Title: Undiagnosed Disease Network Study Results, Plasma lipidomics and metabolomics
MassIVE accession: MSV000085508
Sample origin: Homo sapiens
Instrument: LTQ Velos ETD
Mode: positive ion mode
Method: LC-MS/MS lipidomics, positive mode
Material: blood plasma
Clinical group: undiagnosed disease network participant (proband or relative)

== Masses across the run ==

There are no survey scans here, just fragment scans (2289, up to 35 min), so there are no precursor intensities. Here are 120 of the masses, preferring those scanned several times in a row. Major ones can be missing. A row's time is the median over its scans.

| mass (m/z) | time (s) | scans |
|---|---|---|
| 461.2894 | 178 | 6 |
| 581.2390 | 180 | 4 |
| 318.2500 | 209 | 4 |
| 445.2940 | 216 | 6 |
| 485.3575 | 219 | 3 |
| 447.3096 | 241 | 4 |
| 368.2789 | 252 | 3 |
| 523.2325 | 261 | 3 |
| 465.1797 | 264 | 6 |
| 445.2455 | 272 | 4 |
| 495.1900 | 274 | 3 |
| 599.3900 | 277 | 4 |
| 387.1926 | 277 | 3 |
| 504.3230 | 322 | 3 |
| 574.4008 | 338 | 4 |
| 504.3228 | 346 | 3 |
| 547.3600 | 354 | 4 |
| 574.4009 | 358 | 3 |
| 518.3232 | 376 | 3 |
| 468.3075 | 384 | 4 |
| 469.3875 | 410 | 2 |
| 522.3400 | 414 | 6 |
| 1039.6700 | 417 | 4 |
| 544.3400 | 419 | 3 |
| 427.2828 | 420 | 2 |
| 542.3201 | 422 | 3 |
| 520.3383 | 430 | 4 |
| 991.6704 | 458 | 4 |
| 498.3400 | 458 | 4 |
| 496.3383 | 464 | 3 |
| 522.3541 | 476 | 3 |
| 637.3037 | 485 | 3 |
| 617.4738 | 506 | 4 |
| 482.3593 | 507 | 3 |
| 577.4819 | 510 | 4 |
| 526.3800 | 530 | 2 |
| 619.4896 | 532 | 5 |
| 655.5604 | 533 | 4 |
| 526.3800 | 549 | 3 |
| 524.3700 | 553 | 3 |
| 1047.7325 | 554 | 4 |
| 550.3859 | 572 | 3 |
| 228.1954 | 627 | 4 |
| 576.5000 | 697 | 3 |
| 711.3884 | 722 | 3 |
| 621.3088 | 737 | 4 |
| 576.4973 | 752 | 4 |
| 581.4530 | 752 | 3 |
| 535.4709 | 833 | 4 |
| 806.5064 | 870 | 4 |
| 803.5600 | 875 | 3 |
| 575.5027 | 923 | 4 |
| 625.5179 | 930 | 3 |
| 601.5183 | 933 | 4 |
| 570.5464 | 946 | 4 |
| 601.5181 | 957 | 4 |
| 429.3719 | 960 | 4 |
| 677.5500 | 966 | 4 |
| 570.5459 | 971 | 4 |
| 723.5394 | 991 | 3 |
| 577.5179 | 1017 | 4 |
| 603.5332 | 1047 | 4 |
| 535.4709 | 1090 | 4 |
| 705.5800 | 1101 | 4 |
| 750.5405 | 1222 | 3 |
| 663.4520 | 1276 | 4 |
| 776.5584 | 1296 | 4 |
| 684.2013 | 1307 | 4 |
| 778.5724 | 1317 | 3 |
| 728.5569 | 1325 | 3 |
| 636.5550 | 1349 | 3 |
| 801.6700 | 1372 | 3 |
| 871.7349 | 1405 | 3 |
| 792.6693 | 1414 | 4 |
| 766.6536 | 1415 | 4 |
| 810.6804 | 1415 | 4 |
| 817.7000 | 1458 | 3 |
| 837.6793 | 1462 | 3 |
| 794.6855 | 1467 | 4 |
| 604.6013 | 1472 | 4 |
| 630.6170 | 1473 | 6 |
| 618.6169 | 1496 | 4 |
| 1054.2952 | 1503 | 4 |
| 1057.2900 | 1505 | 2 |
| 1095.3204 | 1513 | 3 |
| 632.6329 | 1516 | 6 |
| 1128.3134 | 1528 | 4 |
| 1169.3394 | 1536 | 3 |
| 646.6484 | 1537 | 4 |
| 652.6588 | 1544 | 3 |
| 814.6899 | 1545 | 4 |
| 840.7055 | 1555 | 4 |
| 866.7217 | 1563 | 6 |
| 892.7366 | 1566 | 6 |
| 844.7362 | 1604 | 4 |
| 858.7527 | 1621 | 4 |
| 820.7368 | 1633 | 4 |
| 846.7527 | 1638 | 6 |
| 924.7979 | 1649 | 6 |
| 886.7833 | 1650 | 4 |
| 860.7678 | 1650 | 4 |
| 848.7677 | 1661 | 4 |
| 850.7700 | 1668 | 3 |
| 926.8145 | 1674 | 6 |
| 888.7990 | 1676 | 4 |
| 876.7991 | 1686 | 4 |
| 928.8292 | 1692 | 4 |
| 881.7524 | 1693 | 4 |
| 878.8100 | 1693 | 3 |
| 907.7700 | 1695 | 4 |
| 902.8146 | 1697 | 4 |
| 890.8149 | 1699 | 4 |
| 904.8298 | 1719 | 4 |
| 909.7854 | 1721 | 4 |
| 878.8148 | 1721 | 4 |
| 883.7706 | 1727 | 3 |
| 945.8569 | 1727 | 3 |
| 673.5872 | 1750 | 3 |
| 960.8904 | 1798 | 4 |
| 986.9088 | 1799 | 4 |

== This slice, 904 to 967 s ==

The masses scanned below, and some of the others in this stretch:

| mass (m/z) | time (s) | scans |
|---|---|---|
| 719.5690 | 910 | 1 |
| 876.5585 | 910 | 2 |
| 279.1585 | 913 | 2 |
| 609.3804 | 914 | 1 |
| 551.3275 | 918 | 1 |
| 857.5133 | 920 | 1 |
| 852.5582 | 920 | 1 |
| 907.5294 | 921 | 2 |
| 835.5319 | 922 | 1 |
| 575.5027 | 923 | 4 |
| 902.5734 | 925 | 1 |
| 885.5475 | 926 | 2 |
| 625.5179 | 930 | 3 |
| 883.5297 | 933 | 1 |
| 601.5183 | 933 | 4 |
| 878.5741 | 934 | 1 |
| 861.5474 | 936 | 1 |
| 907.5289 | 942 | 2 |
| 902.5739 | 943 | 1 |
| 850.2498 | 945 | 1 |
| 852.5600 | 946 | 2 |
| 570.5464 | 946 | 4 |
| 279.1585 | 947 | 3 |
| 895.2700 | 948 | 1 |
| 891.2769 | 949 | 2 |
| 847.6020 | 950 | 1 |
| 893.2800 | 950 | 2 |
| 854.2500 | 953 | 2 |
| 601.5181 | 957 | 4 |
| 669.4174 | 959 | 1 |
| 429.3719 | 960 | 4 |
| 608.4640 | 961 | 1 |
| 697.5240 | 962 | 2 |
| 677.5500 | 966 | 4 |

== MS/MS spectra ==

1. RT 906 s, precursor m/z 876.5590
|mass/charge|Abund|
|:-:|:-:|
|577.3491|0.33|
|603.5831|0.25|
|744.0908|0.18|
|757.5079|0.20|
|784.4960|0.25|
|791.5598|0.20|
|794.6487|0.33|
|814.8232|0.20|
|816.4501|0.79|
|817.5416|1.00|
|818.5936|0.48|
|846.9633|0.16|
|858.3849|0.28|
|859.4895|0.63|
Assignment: Tentative composition C45H83NO13P+. A better scan would help confirm this. Much of the strong signal is not assigned to this ion.

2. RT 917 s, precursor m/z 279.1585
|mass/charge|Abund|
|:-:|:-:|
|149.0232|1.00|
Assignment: C16H23O4+; most likely C16H22O4 as [M+H]+. No structure assigned. Confidence 0.72. Class: Benzene and substituted derivatives. A better scan would help confirm this.
Structure candidates for C16H22O4 [M+H]+, most likely first:
  Dibutyl phthalate, CCCCOC(=O)c1ccccc1C(=O)OCCCC (0.25)
  Diisobutyl phthalate, CC(C)COC(=O)c1ccccc1C(=O)OCC(C)C (0.07)
  Octyl hydrogen phthalate, CCCCCCCCOC(=O)c1ccccc1C(=O)O (0.06)
  not listed (0.62)

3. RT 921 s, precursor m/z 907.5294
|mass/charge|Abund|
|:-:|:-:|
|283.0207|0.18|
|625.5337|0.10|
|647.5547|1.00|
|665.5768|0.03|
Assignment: C47H81NaO13P+; most likely C47H81O13P as [M+Na]+. No structure assigned. Confidence 0.91. Class: Glycerophospholipids. A better scan would help confirm this.

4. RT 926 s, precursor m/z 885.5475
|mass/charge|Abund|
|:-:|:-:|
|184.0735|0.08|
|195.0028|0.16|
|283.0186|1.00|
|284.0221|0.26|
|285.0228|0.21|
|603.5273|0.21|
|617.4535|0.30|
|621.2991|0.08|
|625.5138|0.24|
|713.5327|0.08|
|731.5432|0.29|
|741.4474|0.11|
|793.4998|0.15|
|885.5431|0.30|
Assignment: Assigned product ions: 793.4998 C44H74O10P+, 625.5138 C34H74O7P+, 617.4535 C34H66O7P+. Tentative composition C47H82O13P+.

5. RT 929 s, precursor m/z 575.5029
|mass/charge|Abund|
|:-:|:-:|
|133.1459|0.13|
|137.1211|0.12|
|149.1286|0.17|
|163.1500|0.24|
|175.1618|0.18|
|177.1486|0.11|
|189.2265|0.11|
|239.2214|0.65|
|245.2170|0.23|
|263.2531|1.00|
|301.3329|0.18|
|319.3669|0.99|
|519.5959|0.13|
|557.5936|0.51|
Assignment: The ion is C37H67O4+. A better scan would help confirm this. Much of the strong signal is not assigned to this ion.

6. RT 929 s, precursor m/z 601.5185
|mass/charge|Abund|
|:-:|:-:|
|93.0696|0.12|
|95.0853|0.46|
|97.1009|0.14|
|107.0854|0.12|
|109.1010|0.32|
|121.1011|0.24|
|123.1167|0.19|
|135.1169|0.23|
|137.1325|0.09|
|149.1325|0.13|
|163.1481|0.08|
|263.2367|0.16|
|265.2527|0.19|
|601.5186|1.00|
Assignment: Assigned product ions: 109.1010 C8H13+, 95.0853 C7H11+. C39H69O4+; most likely C39H70O5 as [M+H-H2O]+. No structure assigned. Confidence 0.84.

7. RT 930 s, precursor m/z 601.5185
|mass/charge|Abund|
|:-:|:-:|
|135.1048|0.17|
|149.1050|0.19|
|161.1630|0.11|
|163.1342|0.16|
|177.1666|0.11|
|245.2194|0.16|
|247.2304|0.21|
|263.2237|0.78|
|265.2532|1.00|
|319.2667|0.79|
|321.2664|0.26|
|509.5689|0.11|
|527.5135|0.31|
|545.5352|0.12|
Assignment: Tentative composition C39H69O4+.

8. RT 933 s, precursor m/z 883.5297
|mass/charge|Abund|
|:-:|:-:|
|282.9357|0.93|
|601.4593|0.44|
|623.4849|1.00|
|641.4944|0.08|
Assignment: Tentative composition C47H80O13P+. A better scan would help confirm this.

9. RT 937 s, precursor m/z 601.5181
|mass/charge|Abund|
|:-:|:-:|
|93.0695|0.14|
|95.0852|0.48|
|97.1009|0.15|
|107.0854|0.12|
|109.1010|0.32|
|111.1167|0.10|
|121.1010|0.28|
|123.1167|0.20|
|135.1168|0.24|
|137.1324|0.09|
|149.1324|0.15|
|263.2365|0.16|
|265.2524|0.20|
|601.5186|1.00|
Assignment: C39H69O4+; most likely C39H70O5 as [M+H-H2O]+. No structure assigned. Confidence 0.84.

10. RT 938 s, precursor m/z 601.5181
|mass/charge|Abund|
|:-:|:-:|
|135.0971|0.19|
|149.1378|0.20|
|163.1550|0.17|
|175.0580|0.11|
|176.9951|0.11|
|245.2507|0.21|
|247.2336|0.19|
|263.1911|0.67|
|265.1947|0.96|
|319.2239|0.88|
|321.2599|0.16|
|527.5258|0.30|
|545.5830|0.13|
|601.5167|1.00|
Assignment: Tentative composition C39H69O4+. A better scan would help confirm this.

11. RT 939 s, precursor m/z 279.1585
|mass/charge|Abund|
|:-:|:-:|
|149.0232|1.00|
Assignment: C16H23O4+; most likely C16H22O4 as [M+H]+. No structure assigned. Confidence 0.84. Class: Benzene and substituted derivatives.
Structure candidates for C16H22O4 [M+H]+, most likely first:
  Diisobutyl phthalate, CC(C)COC(=O)c1ccccc1C(=O)OCC(C)C (0.28)
  Dibutyl phthalate, CCCCOC(=O)c1ccccc1C(=O)OCCCC (0.07)
  Octyl hydrogen phthalate, CCCCCCCCOC(=O)c1ccccc1C(=O)O (0.05)
  not listed (0.60)

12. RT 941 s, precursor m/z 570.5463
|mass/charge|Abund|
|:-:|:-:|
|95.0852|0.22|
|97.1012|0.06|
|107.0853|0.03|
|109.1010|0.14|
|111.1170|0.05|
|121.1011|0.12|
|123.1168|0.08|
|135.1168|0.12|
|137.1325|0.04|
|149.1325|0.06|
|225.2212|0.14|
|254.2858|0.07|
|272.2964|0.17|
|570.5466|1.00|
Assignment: Small ions: 135.1168 C10H15+, 123.1168 C9H15+, 121.1011 C9H13+, 109.1010 C8H13+, 95.0852 C7H11+.

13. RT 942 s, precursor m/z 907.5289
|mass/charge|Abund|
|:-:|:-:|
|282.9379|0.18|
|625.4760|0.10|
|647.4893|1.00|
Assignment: C47H81NaO13P+; most likely C47H81O13P as [M+Na]+. No structure assigned. Confidence 0.91. Class: Glycerophospholipids. A better scan would help confirm this.

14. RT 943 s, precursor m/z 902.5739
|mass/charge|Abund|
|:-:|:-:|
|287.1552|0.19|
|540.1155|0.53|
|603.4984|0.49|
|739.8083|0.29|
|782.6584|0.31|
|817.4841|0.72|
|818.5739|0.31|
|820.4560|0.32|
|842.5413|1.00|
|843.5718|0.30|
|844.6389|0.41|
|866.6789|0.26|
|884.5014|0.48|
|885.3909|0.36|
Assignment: Comes out with scan 13, and the two masses fit one molecule, C47H81O13P, as [M+Na]+ there and [M+NH4]+ here. The ion is then C47H85NO13P+.

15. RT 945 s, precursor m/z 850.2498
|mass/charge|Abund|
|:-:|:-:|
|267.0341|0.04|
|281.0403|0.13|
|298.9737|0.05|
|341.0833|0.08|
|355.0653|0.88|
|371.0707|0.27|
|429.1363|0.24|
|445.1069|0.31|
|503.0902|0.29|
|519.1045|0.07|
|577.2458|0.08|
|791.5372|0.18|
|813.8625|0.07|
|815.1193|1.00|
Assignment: Reads as siloxane background ion. A better scan would help confirm this. Confidence 0.93.

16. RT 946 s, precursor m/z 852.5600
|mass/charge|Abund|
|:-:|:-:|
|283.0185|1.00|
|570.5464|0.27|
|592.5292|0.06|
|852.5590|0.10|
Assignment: Tentative composition C48H79NNaO10+. This ion alone may not settle the call.

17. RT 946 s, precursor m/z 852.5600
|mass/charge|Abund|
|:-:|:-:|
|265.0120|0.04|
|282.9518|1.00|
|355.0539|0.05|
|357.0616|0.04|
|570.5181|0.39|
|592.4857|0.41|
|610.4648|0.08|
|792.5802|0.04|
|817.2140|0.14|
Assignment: Tentative composition C48H79NNaO10+. This ion alone may not settle the call. Much of the strong signal is not assigned to this ion.

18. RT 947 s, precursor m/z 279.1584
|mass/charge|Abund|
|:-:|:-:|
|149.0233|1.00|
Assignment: C16H23O4+; most likely C16H22O4 as [M+H]+. No structure assigned. Confidence 0.72. Class: Benzene and substituted derivatives.
Structure candidates for C16H22O4 [M+H]+, most likely first:
  Dibutyl phthalate, CCCCOC(=O)c1ccccc1C(=O)OCCCC (0.29)
  Diisobutyl phthalate, CC(C)COC(=O)c1ccccc1C(=O)OCC(C)C (0.08)
  Octyl hydrogen phthalate, CCCCCCCCOC(=O)c1ccccc1C(=O)O (0.06)
  2-Methyl butyl propyl phthalate, CCCOC(=O)c1ccccc1C(=O)OCC(C)CC (0.03)
  not listed (0.54)

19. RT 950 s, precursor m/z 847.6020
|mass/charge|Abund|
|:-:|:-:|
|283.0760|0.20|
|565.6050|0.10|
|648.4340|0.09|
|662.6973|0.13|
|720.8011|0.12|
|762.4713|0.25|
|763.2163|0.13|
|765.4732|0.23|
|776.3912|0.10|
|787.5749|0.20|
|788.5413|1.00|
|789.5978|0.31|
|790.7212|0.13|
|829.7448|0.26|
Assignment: Tentative composition C48H83N2O10+.

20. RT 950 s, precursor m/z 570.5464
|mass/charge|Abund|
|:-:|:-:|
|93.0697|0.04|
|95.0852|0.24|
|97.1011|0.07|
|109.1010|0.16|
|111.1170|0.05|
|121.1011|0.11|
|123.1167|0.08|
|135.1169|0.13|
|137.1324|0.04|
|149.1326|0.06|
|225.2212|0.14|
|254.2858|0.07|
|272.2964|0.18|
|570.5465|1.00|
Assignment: Small ions: 135.1169 C10H15+, 123.1167 C9H15+, 121.1011 C9H13+, 109.1010 C8H13+, 95.0852 C7H11+.

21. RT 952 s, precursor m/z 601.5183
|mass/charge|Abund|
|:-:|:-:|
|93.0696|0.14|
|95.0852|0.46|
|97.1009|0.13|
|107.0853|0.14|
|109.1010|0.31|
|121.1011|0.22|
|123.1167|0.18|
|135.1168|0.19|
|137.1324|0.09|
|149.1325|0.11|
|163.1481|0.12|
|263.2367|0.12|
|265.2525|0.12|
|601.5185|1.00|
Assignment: Assigned product ions: 135.1168 C10H15+, 123.1167 C9H15+, 121.1011 C9H13+, 109.1010 C8H13+, 107.0853 C8H11+, 95.0852 C7H11+. C39H69O4+; most likely C39H70O5 as [M+H-H2O]+. No structure assigned. Confidence 0.84.

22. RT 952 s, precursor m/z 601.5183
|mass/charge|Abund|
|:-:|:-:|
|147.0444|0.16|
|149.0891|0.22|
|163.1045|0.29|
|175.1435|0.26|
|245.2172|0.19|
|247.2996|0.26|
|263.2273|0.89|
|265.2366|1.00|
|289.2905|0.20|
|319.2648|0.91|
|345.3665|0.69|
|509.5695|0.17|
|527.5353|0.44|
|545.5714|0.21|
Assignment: Tentative composition C39H69O4+. A better scan would help confirm this. Much of the strong signal is not assigned to this ion.

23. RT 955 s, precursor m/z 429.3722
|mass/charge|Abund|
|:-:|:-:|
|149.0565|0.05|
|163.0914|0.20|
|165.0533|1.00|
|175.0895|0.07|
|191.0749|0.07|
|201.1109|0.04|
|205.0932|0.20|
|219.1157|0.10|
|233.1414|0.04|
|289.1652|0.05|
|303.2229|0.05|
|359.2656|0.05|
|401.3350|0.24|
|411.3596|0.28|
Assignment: The ion is C29H49O2+. A better scan would help confirm this. Much of the strong signal is not assigned to this ion.

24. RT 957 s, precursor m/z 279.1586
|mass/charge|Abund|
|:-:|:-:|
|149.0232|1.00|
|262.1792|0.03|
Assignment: C16H23O4+; most likely C16H22O4 as [M+H]+. No structure assigned. Confidence 0.79. Class: Benzene and substituted derivatives.
Structure candidates for C16H22O4 [M+H]+, most likely first:
  Dibutyl phthalate, CCCCOC(=O)c1ccccc1C(=O)OCCCC (0.29)
  Diisobutyl phthalate, CC(C)COC(=O)c1ccccc1C(=O)OCC(C)C (0.08)
  Octyl hydrogen phthalate, CCCCCCCCOC(=O)c1ccccc1C(=O)O (0.07)
  not listed (0.56)

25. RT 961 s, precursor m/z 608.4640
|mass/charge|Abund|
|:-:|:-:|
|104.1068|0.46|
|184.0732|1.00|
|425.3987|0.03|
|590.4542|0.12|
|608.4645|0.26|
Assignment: Fragment formulas: 184.0732 C5H15NO4P+, 104.1068 C5H14NO+. [M+H]+ of LPC 24:0, C32H66NO7P (rule-based lipid annotation).

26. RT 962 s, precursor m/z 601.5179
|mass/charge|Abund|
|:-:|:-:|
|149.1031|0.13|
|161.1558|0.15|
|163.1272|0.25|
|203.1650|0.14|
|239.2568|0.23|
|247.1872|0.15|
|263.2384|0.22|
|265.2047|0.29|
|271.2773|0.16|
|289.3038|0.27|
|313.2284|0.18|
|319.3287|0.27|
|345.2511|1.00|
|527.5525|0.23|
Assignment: Tentative composition C39H69O4+. Much of the strong signal is not assigned to this ion.

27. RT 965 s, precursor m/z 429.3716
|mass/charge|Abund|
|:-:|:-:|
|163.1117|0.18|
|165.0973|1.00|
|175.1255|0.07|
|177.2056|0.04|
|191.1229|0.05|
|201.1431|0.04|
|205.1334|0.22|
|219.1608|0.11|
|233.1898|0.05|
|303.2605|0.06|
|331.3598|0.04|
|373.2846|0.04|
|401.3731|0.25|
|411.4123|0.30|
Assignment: The ion is C29H49O2+. A better scan would help confirm this. Much of the strong signal is not assigned to this ion.

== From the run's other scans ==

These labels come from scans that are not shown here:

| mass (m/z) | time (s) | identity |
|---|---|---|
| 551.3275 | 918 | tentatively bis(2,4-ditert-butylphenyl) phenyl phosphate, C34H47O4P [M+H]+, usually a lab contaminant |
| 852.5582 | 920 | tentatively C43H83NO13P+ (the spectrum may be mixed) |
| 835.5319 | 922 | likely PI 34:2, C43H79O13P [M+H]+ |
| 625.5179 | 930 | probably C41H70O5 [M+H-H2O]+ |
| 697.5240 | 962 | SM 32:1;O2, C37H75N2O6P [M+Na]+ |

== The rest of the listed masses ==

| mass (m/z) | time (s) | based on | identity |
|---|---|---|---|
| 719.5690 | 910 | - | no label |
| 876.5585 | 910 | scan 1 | tentatively C45H83NO13P+ (the spectrum may be mixed) |
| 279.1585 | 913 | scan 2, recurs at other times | probably C16H22O4 [M+H]+ (perhaps background, or a peak's tail) |
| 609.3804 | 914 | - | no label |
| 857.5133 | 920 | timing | probably [M+Na]+ of the molecule that gives 835.5319 (likely PI 34:2) |
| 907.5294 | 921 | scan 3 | probably C47H81O13P [M+Na]+ |
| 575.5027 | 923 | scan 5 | probably C37H67O4+ (the spectrum may be mixed) |
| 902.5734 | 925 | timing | probably [M+NH4]+ of the molecule that gives 907.5294 (C47H81O13P) |
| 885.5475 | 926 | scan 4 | tentatively C47H82O13P+ |
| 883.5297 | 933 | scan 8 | tentatively C47H80O13P+ |
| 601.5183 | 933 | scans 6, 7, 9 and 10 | probably C39H70O5 [M+H-H2O]+ |
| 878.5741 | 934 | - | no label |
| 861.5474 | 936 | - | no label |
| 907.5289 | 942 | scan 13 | probably C47H81O13P [M+Na]+ |
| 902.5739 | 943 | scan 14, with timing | probably [M+NH4]+ of the molecule that gives 907.5289 (C47H81O13P) |
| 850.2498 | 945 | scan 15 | probably a siloxane background ion |
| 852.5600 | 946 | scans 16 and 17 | tentatively C48H79NNaO10+ |
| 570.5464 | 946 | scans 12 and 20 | no label |
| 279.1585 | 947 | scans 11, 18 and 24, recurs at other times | probably C16H22O4 [M+H]+ (perhaps background, or a peak's tail) |
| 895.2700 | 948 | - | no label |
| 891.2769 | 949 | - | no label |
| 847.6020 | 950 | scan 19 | tentatively C48H83N2O10+ |
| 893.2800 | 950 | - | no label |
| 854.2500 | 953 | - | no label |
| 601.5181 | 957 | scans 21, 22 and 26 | probably C39H70O5 [M+H-H2O]+ |
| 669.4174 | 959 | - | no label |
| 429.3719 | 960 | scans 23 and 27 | probably C29H49O2+ (the spectrum may be mixed) |
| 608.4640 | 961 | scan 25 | LPC 24:0, C32H66NO7P [M+H]+ |
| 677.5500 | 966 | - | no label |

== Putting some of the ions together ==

- At 921 s, 2 masses probably come from one molecule, C47H81O13P: 907.5294 [M+Na]+ and 902.5734 [M+NH4]+.
- At 922 s, 2 masses probably come from one molecule, likely PI 34:2 (C43H79O13P): 835.5319 [M+H]+ and 857.5133 [M+Na]+.
- At 942 s, 2 masses probably come from one molecule, C47H81O13P: 907.5289 [M+Na]+ and 902.5739 [M+NH4]+.